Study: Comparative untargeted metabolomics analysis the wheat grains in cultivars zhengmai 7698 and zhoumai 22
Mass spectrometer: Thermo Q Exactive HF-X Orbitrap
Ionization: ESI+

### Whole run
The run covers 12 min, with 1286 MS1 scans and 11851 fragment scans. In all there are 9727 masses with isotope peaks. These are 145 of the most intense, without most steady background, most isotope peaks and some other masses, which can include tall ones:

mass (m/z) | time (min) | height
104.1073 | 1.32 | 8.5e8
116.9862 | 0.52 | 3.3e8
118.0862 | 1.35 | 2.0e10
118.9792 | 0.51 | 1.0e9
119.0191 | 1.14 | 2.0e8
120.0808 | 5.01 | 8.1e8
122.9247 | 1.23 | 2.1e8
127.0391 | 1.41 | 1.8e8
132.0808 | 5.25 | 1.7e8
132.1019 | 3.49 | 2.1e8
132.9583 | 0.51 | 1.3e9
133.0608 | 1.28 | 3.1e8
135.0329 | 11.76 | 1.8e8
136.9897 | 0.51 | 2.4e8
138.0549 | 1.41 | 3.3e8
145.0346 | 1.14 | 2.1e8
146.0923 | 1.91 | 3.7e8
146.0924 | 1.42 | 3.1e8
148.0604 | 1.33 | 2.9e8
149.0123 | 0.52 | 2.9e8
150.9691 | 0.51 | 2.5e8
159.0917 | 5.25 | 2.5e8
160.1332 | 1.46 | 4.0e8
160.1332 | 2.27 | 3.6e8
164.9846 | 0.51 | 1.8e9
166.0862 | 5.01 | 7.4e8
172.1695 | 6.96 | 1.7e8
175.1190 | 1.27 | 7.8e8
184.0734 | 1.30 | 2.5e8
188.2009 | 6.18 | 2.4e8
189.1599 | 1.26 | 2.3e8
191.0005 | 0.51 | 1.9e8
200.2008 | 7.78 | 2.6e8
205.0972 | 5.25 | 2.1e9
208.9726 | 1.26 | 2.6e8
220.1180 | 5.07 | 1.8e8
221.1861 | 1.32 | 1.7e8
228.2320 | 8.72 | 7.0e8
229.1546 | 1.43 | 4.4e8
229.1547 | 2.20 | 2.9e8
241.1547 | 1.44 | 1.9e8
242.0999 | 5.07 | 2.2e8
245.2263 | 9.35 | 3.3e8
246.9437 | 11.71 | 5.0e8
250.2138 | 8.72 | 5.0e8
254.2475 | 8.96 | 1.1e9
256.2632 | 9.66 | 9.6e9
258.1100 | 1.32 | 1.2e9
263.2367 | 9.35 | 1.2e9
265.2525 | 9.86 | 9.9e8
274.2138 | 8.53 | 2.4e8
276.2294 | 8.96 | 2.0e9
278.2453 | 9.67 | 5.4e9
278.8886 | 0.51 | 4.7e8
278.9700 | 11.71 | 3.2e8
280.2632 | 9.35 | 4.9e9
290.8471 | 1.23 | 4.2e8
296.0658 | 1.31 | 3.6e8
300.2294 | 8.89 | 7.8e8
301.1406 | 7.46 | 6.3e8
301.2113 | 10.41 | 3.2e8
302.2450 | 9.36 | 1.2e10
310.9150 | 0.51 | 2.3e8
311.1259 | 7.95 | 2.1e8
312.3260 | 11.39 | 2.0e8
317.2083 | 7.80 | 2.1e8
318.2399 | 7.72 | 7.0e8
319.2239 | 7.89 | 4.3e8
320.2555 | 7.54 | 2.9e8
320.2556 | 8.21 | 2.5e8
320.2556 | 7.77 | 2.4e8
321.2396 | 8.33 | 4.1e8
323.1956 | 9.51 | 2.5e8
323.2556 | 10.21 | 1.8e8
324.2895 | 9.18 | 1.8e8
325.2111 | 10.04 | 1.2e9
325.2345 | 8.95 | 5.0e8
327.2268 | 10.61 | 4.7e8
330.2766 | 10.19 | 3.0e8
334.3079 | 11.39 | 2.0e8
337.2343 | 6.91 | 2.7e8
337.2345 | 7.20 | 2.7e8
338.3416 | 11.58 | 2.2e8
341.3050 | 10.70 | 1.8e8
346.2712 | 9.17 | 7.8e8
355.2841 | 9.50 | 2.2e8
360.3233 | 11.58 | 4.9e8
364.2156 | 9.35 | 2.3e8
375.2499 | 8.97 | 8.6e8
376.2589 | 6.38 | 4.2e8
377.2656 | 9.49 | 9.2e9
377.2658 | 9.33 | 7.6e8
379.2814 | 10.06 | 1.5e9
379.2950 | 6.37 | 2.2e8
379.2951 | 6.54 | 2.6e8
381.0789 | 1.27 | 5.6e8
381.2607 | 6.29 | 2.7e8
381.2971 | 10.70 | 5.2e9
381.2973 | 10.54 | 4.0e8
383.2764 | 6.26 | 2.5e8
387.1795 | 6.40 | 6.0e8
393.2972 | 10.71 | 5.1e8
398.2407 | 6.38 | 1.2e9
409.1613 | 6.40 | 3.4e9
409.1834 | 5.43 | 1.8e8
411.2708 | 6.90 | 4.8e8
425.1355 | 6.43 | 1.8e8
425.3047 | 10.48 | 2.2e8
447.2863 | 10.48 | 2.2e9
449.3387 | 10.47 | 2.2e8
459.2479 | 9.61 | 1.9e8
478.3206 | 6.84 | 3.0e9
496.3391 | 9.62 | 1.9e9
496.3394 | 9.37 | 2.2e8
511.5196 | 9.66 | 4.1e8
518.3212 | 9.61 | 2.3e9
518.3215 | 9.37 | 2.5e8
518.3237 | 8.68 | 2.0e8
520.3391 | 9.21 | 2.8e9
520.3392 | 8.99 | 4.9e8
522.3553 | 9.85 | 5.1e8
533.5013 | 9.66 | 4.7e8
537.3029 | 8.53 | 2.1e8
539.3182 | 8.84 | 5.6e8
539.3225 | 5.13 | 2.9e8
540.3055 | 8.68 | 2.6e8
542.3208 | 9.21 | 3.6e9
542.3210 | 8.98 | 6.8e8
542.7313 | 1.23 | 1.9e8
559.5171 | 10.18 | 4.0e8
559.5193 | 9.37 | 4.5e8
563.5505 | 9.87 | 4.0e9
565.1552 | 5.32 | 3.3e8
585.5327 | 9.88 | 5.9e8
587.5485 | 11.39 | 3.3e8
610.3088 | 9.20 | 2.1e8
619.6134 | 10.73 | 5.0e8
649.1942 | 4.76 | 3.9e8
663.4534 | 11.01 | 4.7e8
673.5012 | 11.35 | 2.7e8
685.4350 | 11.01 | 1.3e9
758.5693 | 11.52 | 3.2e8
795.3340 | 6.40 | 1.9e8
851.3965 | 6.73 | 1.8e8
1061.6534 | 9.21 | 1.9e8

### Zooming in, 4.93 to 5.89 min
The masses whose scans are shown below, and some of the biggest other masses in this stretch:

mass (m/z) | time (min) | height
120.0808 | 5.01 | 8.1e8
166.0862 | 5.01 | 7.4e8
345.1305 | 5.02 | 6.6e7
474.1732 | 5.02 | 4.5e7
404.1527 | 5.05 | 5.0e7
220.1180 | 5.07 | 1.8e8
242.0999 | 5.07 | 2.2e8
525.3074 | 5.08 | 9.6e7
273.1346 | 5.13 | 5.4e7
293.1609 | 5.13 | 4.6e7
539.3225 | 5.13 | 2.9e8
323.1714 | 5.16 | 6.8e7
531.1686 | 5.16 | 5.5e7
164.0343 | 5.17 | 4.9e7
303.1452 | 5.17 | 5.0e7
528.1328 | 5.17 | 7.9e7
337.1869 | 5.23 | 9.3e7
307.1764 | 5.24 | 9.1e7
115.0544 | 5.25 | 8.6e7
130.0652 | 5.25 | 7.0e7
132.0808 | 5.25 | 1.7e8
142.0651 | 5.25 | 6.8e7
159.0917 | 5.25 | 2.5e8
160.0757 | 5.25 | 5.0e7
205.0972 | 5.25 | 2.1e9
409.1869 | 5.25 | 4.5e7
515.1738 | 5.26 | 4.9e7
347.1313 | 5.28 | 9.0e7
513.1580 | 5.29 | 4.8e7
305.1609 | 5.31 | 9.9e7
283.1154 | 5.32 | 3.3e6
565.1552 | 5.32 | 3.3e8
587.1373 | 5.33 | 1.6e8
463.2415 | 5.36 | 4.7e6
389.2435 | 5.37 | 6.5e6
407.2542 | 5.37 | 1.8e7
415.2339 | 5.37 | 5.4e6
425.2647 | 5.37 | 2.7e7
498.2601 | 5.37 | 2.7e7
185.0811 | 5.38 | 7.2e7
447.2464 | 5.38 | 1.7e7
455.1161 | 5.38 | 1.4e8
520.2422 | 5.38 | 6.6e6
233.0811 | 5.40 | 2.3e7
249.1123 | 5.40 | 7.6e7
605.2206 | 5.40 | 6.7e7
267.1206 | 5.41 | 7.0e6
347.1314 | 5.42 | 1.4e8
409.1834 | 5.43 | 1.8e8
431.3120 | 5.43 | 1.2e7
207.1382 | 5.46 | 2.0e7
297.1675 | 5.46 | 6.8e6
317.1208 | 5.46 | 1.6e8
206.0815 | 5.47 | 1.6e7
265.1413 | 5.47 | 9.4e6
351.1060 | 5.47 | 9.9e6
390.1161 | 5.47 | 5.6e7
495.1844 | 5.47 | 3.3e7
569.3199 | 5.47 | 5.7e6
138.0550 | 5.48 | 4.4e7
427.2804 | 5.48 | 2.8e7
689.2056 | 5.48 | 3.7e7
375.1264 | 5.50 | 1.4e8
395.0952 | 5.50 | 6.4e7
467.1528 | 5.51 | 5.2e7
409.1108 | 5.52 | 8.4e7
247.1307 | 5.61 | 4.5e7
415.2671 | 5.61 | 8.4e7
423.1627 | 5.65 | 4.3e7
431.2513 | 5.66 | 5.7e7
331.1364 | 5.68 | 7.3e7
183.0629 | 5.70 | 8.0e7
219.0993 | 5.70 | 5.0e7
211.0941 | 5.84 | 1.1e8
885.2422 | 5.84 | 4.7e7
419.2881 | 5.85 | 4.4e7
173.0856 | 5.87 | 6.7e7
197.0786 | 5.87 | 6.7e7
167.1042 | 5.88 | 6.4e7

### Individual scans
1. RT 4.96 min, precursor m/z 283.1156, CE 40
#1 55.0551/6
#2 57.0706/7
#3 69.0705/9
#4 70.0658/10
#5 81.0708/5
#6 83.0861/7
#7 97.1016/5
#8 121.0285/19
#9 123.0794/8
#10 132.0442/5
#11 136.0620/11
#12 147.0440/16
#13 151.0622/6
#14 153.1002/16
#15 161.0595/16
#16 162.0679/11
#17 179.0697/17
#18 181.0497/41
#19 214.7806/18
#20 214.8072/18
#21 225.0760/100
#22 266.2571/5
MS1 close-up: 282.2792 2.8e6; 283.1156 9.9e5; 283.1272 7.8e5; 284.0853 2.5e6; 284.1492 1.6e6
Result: Small ions: 136.0620 C5H6N5+, 83.0861 C6H11+, 70.0658 C4H8N+, 69.0705 C5H9+, 57.0706 C4H9+. Formula: undetermined. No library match. The spectrum may be mixed.

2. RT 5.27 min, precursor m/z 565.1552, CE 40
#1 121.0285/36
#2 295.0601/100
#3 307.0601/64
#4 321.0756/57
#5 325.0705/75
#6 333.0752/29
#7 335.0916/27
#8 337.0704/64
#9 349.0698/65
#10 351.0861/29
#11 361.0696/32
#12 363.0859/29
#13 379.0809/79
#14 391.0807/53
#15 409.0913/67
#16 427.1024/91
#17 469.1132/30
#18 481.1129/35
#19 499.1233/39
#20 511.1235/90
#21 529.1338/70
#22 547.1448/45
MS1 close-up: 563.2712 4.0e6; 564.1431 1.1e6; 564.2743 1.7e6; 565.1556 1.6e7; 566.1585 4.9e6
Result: Level 2: Isoschaftoside | C26H28O14 | [M+H]+ | OC1C(O)COC(c2c(O)c(C3OC(CO)C(O)C(O)C3O)c3oc(-c4ccc(O)cc4)cc(=O)c3c2O)C1O

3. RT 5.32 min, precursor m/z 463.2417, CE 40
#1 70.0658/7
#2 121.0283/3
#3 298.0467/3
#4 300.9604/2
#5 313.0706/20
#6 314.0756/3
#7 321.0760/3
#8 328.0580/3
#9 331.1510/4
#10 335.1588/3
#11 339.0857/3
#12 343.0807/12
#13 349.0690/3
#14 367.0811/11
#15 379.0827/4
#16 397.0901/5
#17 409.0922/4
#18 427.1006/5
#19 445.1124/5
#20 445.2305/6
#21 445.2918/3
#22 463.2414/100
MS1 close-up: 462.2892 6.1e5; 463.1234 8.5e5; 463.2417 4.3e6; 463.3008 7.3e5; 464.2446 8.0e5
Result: Small ions: 70.0658 C4H8N+. Commonly read as 70.0658 (proline immonium), though other structures fit. Formula: undetermined. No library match.

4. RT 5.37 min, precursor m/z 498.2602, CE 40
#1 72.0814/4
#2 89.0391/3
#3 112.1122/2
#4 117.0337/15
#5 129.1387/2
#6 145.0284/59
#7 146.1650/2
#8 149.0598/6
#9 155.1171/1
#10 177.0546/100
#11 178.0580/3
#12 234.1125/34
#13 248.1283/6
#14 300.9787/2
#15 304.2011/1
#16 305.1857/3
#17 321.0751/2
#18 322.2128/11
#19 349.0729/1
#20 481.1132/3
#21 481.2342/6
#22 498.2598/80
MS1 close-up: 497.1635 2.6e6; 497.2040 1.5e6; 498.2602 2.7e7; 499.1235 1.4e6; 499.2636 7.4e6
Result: [M+H]+ of C27H35N3O6. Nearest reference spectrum Di-feruloyl-spermidine, COc1cc(C=CC(=O)NCCCCNCCCNC(=O)C=Cc2ccc(O)c(OC)c2)ccc1O; the fit is partial, so an isomer is as likely. (Benzenoids / Phenols)

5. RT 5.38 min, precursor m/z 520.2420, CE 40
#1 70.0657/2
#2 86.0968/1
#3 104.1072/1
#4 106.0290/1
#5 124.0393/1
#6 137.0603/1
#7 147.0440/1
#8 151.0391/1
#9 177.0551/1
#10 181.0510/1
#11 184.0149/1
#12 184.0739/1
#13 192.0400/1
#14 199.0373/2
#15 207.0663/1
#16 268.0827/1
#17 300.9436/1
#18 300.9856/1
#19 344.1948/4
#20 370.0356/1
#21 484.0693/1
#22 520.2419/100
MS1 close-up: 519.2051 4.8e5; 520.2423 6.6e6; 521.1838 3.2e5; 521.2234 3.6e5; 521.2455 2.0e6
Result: Appears at about the same time as scan 4, and the two masses fit one molecule, C27H35N3O6, as [M+H]+ there and [M+Na]+ here. Without that clue: Small ions: 137.0603 C8H9O2+, 124.0393 C6H6NO2+, 104.1072 C5H14NO+, 86.0968 C5H12N+, 70.0657 C4H8N+. Commonly read as 104.1072 (choline), 70.0657 (proline immonium), though other structures fit. Formula candidates: C27H35N3NaO6+ 0.16. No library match.

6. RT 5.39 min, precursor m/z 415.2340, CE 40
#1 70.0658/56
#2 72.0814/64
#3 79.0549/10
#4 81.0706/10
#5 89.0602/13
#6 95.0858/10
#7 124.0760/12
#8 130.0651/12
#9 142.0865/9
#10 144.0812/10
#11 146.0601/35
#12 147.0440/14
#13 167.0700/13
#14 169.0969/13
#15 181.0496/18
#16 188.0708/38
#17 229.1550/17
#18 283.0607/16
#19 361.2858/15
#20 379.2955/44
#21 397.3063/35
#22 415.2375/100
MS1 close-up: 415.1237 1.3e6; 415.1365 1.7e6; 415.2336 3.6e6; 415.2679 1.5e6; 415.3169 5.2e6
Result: Small ions: 130.0651 C9H8N+, 124.0760 C7H10NO+, 89.0602 C4H9O2+, 72.0814 C4H10N+, 70.0658 C4H8N+. Commonly read as 130.0651 (indole methylene), 89.0602 (polyethylene glycol unit), 70.0658 (proline immonium), though other structures fit. Formula: undetermined. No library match. The spectrum may be mixed.

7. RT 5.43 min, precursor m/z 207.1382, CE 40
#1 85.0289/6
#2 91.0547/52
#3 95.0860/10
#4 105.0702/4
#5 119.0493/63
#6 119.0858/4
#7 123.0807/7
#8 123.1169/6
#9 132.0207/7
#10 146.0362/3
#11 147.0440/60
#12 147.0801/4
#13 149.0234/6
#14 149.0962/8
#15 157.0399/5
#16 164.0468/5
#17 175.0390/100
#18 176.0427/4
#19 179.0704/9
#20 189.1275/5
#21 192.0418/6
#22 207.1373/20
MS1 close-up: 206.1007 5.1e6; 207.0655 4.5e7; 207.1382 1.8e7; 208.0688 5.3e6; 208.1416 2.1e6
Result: Composition C13H19O2+; not identified further. The spectrum may be mixed.

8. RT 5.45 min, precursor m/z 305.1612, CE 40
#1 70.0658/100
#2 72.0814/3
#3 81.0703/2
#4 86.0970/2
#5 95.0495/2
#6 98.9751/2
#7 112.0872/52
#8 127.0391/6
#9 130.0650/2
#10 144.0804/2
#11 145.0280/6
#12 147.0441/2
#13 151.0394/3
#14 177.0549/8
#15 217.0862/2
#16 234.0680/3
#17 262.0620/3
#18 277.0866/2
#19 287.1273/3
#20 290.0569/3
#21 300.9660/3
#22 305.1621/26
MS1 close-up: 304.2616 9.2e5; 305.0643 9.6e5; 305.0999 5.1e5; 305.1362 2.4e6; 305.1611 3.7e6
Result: Best ion formula, uncertain: C15H21N4O3+. The spectrum may be mixed.
Chance of each structure for C15H20N4O3 [M+H]+:
COc1cc(C=CC(=O)NC2CCCN2C(=N)N)ccc1O (in silico): 13%
not listed: 87%

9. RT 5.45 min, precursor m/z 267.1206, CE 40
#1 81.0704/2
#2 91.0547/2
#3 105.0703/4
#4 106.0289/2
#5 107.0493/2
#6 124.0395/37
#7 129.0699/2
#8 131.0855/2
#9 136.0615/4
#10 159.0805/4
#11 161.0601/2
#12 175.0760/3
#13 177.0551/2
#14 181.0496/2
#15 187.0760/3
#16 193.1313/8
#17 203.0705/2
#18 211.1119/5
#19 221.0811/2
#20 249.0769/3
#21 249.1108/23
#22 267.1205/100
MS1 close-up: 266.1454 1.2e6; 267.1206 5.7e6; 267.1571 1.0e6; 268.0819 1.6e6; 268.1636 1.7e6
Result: Mass differences fit H2O to 249.1108. Small ions: 131.0855 C10H11+, 129.0699 C10H9+, 105.0703 C8H9+, 91.0547 C7H7+, 81.0704 C6H9+. Formula: undetermined. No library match.

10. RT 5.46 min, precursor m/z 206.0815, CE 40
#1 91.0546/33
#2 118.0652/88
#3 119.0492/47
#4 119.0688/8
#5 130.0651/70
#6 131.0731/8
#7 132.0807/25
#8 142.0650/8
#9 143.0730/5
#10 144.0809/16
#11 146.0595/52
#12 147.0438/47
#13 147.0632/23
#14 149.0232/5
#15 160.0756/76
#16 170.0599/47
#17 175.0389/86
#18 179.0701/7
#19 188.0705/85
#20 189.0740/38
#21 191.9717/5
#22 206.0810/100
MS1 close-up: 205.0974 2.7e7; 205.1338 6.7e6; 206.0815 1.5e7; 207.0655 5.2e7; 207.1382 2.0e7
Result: Formula C11H11NO3, ion [M+H]+. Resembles Indolelactic acid (O=C(O)C(O)Cc1c[nH]c2ccccc12) but not peak for peak; possibly an isomer. Class: Indoles and derivatives.

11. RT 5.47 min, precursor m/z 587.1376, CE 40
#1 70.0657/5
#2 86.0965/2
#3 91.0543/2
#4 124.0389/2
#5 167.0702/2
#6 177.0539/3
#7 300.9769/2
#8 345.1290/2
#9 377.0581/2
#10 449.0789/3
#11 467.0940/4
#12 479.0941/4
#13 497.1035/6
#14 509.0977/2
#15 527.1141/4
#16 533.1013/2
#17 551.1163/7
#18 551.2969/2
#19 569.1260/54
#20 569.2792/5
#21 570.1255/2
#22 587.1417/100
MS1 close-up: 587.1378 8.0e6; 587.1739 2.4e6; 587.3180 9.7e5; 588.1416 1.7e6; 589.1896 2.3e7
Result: This mass peaks at the same time as that of scan 2, and the two masses fit one molecule, C26H28O14, as [M+H]+ there and [M+Na]+ here. The ion is then C26H28NaO14+.
Chance of each structure for C26H28O14 [M+Na]+:
Apigenin 6-C-glucoside 8-C-arabinoside, O=c1cc(-c2ccc(O)cc2)oc2c(C3OC(CO)C(O)C3O)c(O)c(C3OC(CO)C(O)C(O)C3O)c(O)c12: 7%
Isoschaftoside, O=c1cc(-c2ccc(O)cc2)oc2c(C3OC(CO)C(O)C(O)C3O)c(O)c(C3OCC(O)C(O)C3O)c(O)c12: 5%
Schaftoside, O=c1cc(-c2ccc(O)cc2)oc2c(C3OCC(O)C(O)C3O)c(O)c(C3OC(CO)C(O)C(O)C3O)c(O)c12: 4%
not listed: 84%

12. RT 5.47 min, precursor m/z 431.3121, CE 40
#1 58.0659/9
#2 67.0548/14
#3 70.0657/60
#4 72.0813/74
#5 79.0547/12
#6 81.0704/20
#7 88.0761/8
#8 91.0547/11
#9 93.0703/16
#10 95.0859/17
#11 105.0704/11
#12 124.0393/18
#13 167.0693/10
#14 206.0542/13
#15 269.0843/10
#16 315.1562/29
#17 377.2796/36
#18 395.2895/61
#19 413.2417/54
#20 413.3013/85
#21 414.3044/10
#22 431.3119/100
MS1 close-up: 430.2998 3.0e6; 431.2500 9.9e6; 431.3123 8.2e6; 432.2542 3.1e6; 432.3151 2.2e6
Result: Best ion formula, uncertain: C22H43N2O6+. This spectrum alone may not be enough to confirm it. The spectrum may be mixed.
Chance of each structure for C22H42N2O6 [M+H]+:
N-3-hydroxy-13-methyl-hexadecanoyl glycyl-serine, CC(C)CCCCCCCCCCCC(O)CC(=O)NCC(=O)NC(CO)C(=O)O: 18%
not listed: 82%

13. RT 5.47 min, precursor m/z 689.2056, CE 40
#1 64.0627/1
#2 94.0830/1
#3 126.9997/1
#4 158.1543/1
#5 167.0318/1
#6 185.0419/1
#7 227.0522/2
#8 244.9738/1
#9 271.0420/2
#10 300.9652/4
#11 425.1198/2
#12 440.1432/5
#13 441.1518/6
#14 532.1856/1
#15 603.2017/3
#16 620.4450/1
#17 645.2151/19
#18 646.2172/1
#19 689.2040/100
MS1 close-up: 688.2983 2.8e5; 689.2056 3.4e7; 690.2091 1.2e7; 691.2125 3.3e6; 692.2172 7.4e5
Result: Likely formula C31H38O16 ([M+Na]+, ion C31H38NaO16+).

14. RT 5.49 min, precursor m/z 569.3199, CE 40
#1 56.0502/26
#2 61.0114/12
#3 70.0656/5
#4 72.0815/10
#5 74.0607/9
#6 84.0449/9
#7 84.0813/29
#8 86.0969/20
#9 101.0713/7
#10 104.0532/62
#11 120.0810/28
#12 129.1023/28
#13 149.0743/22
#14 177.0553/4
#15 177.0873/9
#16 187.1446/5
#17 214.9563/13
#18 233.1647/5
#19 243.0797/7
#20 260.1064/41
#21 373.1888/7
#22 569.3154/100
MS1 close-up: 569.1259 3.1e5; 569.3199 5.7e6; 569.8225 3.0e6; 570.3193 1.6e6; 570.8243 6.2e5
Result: Small ions: 129.1023 C6H13N2O+, 120.0810 C8H10N+, 86.0969 C5H12N+, 84.0813 C5H10N+, 56.0502 C3H6N+. Commonly read as 120.0810 (phenylalanine immonium), 86.0969 (leucine or isoleucine immonium), 84.0813 (lysine or pipecolate immonium), though other structures fit. Formula: undetermined. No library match.

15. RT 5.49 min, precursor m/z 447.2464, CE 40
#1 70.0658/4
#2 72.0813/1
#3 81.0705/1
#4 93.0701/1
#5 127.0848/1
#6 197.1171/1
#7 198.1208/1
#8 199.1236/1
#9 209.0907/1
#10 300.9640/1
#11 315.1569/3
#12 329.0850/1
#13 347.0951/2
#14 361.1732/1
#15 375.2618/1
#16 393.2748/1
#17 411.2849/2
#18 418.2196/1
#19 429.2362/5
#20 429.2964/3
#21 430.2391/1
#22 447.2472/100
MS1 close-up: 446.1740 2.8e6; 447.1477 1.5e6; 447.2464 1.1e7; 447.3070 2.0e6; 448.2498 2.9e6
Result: Mass differences fit H2O to 429.2362. Likely formula C22H36N2O6 ([M+Na]+, ion C22H36N2NaO6+).

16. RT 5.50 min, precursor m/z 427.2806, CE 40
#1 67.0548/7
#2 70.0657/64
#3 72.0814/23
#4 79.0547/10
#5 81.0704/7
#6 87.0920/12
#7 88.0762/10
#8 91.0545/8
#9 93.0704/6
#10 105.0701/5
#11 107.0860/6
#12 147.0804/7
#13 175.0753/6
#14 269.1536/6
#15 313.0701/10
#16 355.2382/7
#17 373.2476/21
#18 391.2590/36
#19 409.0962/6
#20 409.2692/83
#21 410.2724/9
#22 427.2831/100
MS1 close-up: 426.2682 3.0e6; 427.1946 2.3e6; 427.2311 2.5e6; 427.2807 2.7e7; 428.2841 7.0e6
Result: Likely formula C22H38N2O6 ([M+H]+, ion C22H39N2O6+).

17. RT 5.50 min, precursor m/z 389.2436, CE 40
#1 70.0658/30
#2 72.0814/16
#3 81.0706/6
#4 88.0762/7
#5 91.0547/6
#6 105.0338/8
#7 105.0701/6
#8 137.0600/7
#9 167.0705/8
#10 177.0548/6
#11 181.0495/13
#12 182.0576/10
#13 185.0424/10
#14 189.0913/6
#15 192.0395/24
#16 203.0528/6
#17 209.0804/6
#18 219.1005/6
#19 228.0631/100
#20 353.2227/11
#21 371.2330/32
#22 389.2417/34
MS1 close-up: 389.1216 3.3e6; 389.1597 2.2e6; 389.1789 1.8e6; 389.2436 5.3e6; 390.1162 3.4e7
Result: Mass differences fit H2O to 371.2330. Best ion formula, uncertain: C22H33N2O4+. This ion alone may not settle the call. The spectrum may be mixed.

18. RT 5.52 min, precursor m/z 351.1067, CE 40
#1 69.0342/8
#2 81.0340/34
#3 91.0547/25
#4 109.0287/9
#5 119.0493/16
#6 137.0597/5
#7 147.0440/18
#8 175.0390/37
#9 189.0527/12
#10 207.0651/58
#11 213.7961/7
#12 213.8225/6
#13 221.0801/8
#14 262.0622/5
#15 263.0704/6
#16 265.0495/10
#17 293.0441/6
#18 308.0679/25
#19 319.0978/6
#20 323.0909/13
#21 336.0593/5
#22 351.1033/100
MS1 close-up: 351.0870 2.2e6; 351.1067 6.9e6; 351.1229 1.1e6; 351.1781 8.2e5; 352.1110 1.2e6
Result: Small ions: 109.0287 C6H5O2+, 91.0547 C7H7+, 81.0340 C5H5O+, 69.0342 C4H5O+. Commonly read as 91.0547 (benzyl or tropylium), though other structures fit. Formula candidates: C11H20N4O7P+ 0.25. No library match.

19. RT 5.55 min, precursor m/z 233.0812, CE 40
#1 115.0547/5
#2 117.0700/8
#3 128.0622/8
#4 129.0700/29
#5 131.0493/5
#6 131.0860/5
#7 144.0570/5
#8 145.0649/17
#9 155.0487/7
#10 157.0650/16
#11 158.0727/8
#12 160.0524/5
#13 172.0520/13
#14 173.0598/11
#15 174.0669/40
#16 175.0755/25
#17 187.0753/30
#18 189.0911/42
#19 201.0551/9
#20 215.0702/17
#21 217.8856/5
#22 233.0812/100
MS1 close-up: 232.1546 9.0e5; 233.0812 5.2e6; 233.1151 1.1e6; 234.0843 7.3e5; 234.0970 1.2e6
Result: Mass differences fit H2O to 215.0702, CO2 to 189.0911, CH2O2 to 187.0753, C2H4O2 to 173.0598. Likely formula C13H12O4 ([M+H]+, ion C13H13O4+).

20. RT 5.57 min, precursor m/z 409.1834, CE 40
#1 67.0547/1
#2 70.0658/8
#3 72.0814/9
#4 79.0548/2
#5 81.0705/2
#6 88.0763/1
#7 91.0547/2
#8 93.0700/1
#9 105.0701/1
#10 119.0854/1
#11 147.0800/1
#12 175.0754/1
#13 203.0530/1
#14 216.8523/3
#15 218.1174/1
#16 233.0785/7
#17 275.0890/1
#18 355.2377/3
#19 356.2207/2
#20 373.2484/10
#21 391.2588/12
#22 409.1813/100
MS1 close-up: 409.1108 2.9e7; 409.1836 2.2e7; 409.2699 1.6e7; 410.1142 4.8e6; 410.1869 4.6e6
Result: Small ions: 91.0547 C7H7+, 81.0705 C6H9+, 79.0548 C6H7+, 72.0814 C4H10N+, 70.0658 C4H8N+. Commonly read as 70.0658 (proline immonium), though other structures fit. Formula: undetermined. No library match. The spectrum may be mixed.

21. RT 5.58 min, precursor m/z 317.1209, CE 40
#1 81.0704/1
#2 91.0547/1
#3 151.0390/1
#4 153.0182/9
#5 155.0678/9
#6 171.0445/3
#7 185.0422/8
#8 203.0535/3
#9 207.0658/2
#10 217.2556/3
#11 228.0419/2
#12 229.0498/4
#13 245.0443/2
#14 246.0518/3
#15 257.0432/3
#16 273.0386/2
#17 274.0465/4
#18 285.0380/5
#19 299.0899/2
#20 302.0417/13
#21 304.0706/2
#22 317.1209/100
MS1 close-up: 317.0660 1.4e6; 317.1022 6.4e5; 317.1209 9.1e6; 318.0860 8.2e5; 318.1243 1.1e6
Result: Mass differences fit C6H10O5 to 155.0678. Composition C12H22NaO8+; not identified further. A better scan would help confirm this.

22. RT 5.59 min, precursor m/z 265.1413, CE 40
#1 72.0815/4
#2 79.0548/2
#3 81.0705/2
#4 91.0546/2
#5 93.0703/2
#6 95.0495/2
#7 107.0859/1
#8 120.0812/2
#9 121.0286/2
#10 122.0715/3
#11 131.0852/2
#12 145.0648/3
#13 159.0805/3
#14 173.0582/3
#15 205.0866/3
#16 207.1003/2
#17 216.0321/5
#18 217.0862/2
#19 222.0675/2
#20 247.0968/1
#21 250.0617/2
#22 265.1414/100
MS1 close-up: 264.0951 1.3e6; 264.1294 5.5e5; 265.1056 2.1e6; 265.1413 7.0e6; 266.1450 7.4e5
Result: Small ions: 122.0715 C6H8N3+, 120.0812 C8H10N+, 95.0495 C6H7O+, 81.0705 C6H9+, 72.0815 C4H10N+. Commonly read as 120.0812 (phenylalanine immonium), though other structures fit. Formula: undetermined. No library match.

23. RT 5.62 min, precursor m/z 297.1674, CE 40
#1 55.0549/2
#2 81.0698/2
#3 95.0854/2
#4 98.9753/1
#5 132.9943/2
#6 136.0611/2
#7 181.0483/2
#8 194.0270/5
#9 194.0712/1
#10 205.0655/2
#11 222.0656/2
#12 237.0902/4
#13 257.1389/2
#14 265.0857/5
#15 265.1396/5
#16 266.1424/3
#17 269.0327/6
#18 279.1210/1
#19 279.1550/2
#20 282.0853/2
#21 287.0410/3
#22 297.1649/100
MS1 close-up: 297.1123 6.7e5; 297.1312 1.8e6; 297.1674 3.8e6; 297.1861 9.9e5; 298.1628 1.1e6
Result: Small ions: 95.0854 C7H11+, 81.0698 C6H9+, 55.0549 C4H7+. Formula: undetermined. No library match. The spectrum may be mixed.

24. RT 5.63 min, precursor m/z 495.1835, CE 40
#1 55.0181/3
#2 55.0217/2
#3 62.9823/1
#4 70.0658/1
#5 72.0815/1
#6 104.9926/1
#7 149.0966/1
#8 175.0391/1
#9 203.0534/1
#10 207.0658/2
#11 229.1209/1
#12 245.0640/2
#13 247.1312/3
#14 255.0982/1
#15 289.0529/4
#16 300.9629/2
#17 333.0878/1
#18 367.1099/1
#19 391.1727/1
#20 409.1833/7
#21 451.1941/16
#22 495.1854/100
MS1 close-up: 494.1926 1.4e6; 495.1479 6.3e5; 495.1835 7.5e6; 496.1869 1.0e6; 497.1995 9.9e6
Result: Mass differences fit CO2 to 451.1941, C3H2O3 to 409.1833. Best ion formula, uncertain: C22H32NaO11+.

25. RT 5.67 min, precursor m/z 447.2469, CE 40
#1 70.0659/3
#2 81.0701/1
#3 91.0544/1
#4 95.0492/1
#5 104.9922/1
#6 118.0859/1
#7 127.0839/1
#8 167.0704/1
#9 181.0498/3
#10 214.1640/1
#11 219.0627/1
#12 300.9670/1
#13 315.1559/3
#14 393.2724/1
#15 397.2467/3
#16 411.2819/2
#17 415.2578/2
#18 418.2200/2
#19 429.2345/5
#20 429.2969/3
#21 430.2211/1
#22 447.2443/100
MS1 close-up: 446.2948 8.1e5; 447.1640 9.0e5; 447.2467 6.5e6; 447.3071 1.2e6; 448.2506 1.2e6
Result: Mass differences fit NH3 to 430.2211. Small ions: 95.0492 C6H7O+, 91.0544 C7H7+, 81.0701 C6H9+, 70.0659 C4H8N+. Commonly read as 91.0544 (benzyl or tropylium), 70.0659 (proline immonium), though other structures fit. Formula: undetermined. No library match.

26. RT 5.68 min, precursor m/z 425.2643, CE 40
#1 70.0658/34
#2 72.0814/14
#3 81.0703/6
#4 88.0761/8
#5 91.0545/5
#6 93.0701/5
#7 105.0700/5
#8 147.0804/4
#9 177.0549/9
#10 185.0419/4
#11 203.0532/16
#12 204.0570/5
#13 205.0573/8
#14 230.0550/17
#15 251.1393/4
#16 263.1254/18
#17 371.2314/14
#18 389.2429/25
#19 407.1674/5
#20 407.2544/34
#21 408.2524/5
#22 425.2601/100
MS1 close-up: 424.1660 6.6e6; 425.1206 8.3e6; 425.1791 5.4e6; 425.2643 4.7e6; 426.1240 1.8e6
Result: Elutes with scan 15, and together they fit one molecule, C22H36N2O6, as [M+Na]+ there and [M+H]+ here. So this ion is probably C22H37N2O6+.

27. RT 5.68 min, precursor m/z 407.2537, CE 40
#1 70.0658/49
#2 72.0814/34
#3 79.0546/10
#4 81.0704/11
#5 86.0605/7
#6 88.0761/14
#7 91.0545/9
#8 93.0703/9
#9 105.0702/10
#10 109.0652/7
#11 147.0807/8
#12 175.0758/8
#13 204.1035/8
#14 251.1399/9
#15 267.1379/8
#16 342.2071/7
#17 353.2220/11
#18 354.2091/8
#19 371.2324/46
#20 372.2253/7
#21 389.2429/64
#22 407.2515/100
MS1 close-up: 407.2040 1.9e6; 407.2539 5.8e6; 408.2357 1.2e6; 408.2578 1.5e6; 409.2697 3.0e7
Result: Mass differences fit 2 H2O to 371.2324, 3 H2O to 353.2220. Small ions: 88.0761 C4H10NO+, 81.0704 C6H9+, 79.0546 C6H7+, 72.0814 C4H10N+, 70.0658 C4H8N+. Commonly read as 70.0658 (proline immonium), though other structures fit. Formula: undetermined. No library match.

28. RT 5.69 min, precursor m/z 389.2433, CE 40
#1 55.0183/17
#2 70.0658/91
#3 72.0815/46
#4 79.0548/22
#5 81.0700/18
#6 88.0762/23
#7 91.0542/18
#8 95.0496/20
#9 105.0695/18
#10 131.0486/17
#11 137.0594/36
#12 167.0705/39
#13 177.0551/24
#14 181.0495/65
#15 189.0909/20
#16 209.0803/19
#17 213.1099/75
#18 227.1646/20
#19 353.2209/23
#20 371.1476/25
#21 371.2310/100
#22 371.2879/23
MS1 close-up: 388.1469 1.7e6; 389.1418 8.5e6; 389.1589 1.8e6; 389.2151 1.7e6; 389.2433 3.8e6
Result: Best ion formula, uncertain: C22H33N2O4+. This ion alone may not settle the call. The spectrum may be mixed.

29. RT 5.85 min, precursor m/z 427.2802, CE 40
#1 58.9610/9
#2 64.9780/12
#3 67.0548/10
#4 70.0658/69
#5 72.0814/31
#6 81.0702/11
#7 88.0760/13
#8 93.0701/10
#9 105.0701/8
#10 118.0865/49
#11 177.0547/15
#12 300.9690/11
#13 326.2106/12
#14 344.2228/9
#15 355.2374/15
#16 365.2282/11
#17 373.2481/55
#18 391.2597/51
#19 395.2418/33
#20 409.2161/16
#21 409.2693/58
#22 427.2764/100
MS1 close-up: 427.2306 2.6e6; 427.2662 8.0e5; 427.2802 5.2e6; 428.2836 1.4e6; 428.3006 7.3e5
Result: Mass differences fit 2 H2O to 391.2597. Best ion formula, uncertain: C22H39N2O6+. The spectrum may be mixed.

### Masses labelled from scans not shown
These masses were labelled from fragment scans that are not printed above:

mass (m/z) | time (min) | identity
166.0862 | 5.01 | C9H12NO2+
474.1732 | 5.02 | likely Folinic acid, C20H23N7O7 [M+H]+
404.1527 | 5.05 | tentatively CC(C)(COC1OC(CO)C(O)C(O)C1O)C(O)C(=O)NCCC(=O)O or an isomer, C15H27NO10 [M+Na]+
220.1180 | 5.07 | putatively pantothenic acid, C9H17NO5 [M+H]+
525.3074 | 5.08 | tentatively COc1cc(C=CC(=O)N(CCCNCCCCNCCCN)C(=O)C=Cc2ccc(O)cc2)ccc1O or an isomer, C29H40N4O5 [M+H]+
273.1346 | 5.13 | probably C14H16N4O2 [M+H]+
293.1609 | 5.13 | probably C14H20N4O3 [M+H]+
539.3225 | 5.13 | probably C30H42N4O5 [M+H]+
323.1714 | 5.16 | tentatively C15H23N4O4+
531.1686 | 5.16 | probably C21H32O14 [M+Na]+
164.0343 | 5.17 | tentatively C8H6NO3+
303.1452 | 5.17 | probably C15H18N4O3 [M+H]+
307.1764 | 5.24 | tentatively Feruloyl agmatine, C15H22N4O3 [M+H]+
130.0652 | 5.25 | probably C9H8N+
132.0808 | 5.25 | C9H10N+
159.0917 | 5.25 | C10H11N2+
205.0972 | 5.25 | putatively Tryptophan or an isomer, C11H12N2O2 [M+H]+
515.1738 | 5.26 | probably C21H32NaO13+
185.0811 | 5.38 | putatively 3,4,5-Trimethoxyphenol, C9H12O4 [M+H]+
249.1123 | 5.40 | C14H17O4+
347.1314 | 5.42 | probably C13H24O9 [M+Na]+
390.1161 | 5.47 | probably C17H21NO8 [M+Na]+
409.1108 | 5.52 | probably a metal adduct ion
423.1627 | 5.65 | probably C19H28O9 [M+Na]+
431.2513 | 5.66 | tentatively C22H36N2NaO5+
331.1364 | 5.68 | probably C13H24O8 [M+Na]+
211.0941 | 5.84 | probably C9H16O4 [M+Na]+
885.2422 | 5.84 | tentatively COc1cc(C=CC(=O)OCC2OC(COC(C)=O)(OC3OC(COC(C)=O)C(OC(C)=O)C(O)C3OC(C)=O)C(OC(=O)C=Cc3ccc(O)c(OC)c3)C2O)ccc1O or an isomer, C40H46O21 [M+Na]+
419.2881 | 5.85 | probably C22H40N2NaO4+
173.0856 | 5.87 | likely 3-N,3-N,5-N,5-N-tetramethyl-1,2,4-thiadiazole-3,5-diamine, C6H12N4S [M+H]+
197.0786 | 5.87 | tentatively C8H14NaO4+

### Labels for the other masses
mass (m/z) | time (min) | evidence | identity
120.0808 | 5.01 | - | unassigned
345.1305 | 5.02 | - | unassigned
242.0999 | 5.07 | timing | probably [M+Na]+ of the molecule that gives 220.1180 (putatively pantothenic acid)
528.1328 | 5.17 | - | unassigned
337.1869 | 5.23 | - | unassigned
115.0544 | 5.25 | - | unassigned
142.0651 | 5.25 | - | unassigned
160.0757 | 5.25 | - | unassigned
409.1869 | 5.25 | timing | probably [2M+H]+ of the molecule that gives 205.0972 (putatively Tryptophan or an isomer)
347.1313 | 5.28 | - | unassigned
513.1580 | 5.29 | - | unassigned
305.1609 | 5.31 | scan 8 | tentatively C15H21N4O3+ (the spectrum may be mixed)
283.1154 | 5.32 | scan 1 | unassigned
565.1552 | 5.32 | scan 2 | putatively Isoschaftoside, C26H28O14 [M+H]+
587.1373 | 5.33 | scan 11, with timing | probably [M+Na]+ of the molecule that gives 565.1552 (putatively Isoschaftoside)
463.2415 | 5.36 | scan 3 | unassigned
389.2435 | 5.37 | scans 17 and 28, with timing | probably [M+H-2H2O]+ of the molecule that gives 425.2647 (C22H36N2O6)
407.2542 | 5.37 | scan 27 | unassigned
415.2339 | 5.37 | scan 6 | unassigned
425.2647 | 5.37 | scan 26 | probably C22H36N2O6 [M+H]+ (the spectrum may be mixed)
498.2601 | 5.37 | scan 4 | tentatively Di-feruloyl-spermidine or an isomer, C27H35N3O6 [M+H]+
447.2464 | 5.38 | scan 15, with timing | probably [M+Na]+ of the molecule that gives 425.2647 (C22H36N2O6)
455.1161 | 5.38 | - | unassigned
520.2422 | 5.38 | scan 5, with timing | probably [M+Na]+ of the molecule that gives 498.2601 (tentatively Di-feruloyl-spermidine or an isomer)
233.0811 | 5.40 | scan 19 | probably C13H12O4 [M+H]+
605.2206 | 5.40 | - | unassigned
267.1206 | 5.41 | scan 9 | unassigned
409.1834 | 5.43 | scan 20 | unassigned
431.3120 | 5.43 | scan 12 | tentatively C22H43N2O6+ (the spectrum may be mixed)
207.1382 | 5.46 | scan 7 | probably C13H19O2+ (the spectrum may be mixed)
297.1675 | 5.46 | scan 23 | unassigned
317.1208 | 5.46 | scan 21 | probably C12H22NaO8+
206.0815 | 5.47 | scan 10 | tentatively Indolelactic acid or an isomer, C11H11NO3 [M+H]+
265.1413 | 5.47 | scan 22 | unassigned
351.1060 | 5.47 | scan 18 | unassigned
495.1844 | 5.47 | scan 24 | tentatively C22H32NaO11+
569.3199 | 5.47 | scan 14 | unassigned
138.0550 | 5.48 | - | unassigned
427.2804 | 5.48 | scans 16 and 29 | probably C22H38N2O6 [M+H]+
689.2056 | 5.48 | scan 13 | probably C31H38O16 [M+Na]+
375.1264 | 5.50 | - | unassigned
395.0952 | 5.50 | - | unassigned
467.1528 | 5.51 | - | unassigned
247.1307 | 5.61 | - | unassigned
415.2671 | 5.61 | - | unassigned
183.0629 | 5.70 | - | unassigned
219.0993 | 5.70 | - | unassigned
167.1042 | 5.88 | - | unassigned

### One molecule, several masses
- At 5.07 min, 2 masses probably come from one molecule, putatively pantothenic acid (C9H17NO5): 220.1180 [M+H]+ and 242.0999 [M+Na]+.
- At 5.25 min, 2 masses probably come from one molecule, putatively Tryptophan or an isomer (C11H12N2O2): 205.0972 [M+H]+ and 409.1869 [2M+H]+.
- At 5.32 min, 2 masses probably come from one molecule, putatively Isoschaftoside (C26H28O14): 565.1552 [M+H]+ and 587.1373 [M+Na]+.
- At 5.37 min, 2 masses probably come from one molecule, tentatively Di-feruloyl-spermidine or an isomer (C27H35N3O6): 498.2601 [M+H]+ and 520.2422 [M+Na]+.
- At 5.37 min, 3 masses probably come from one molecule, C22H36N2O6: 425.2647 [M+H]+, 447.2464 [M+Na]+ and 389.2435 [M+H-2H2O]+.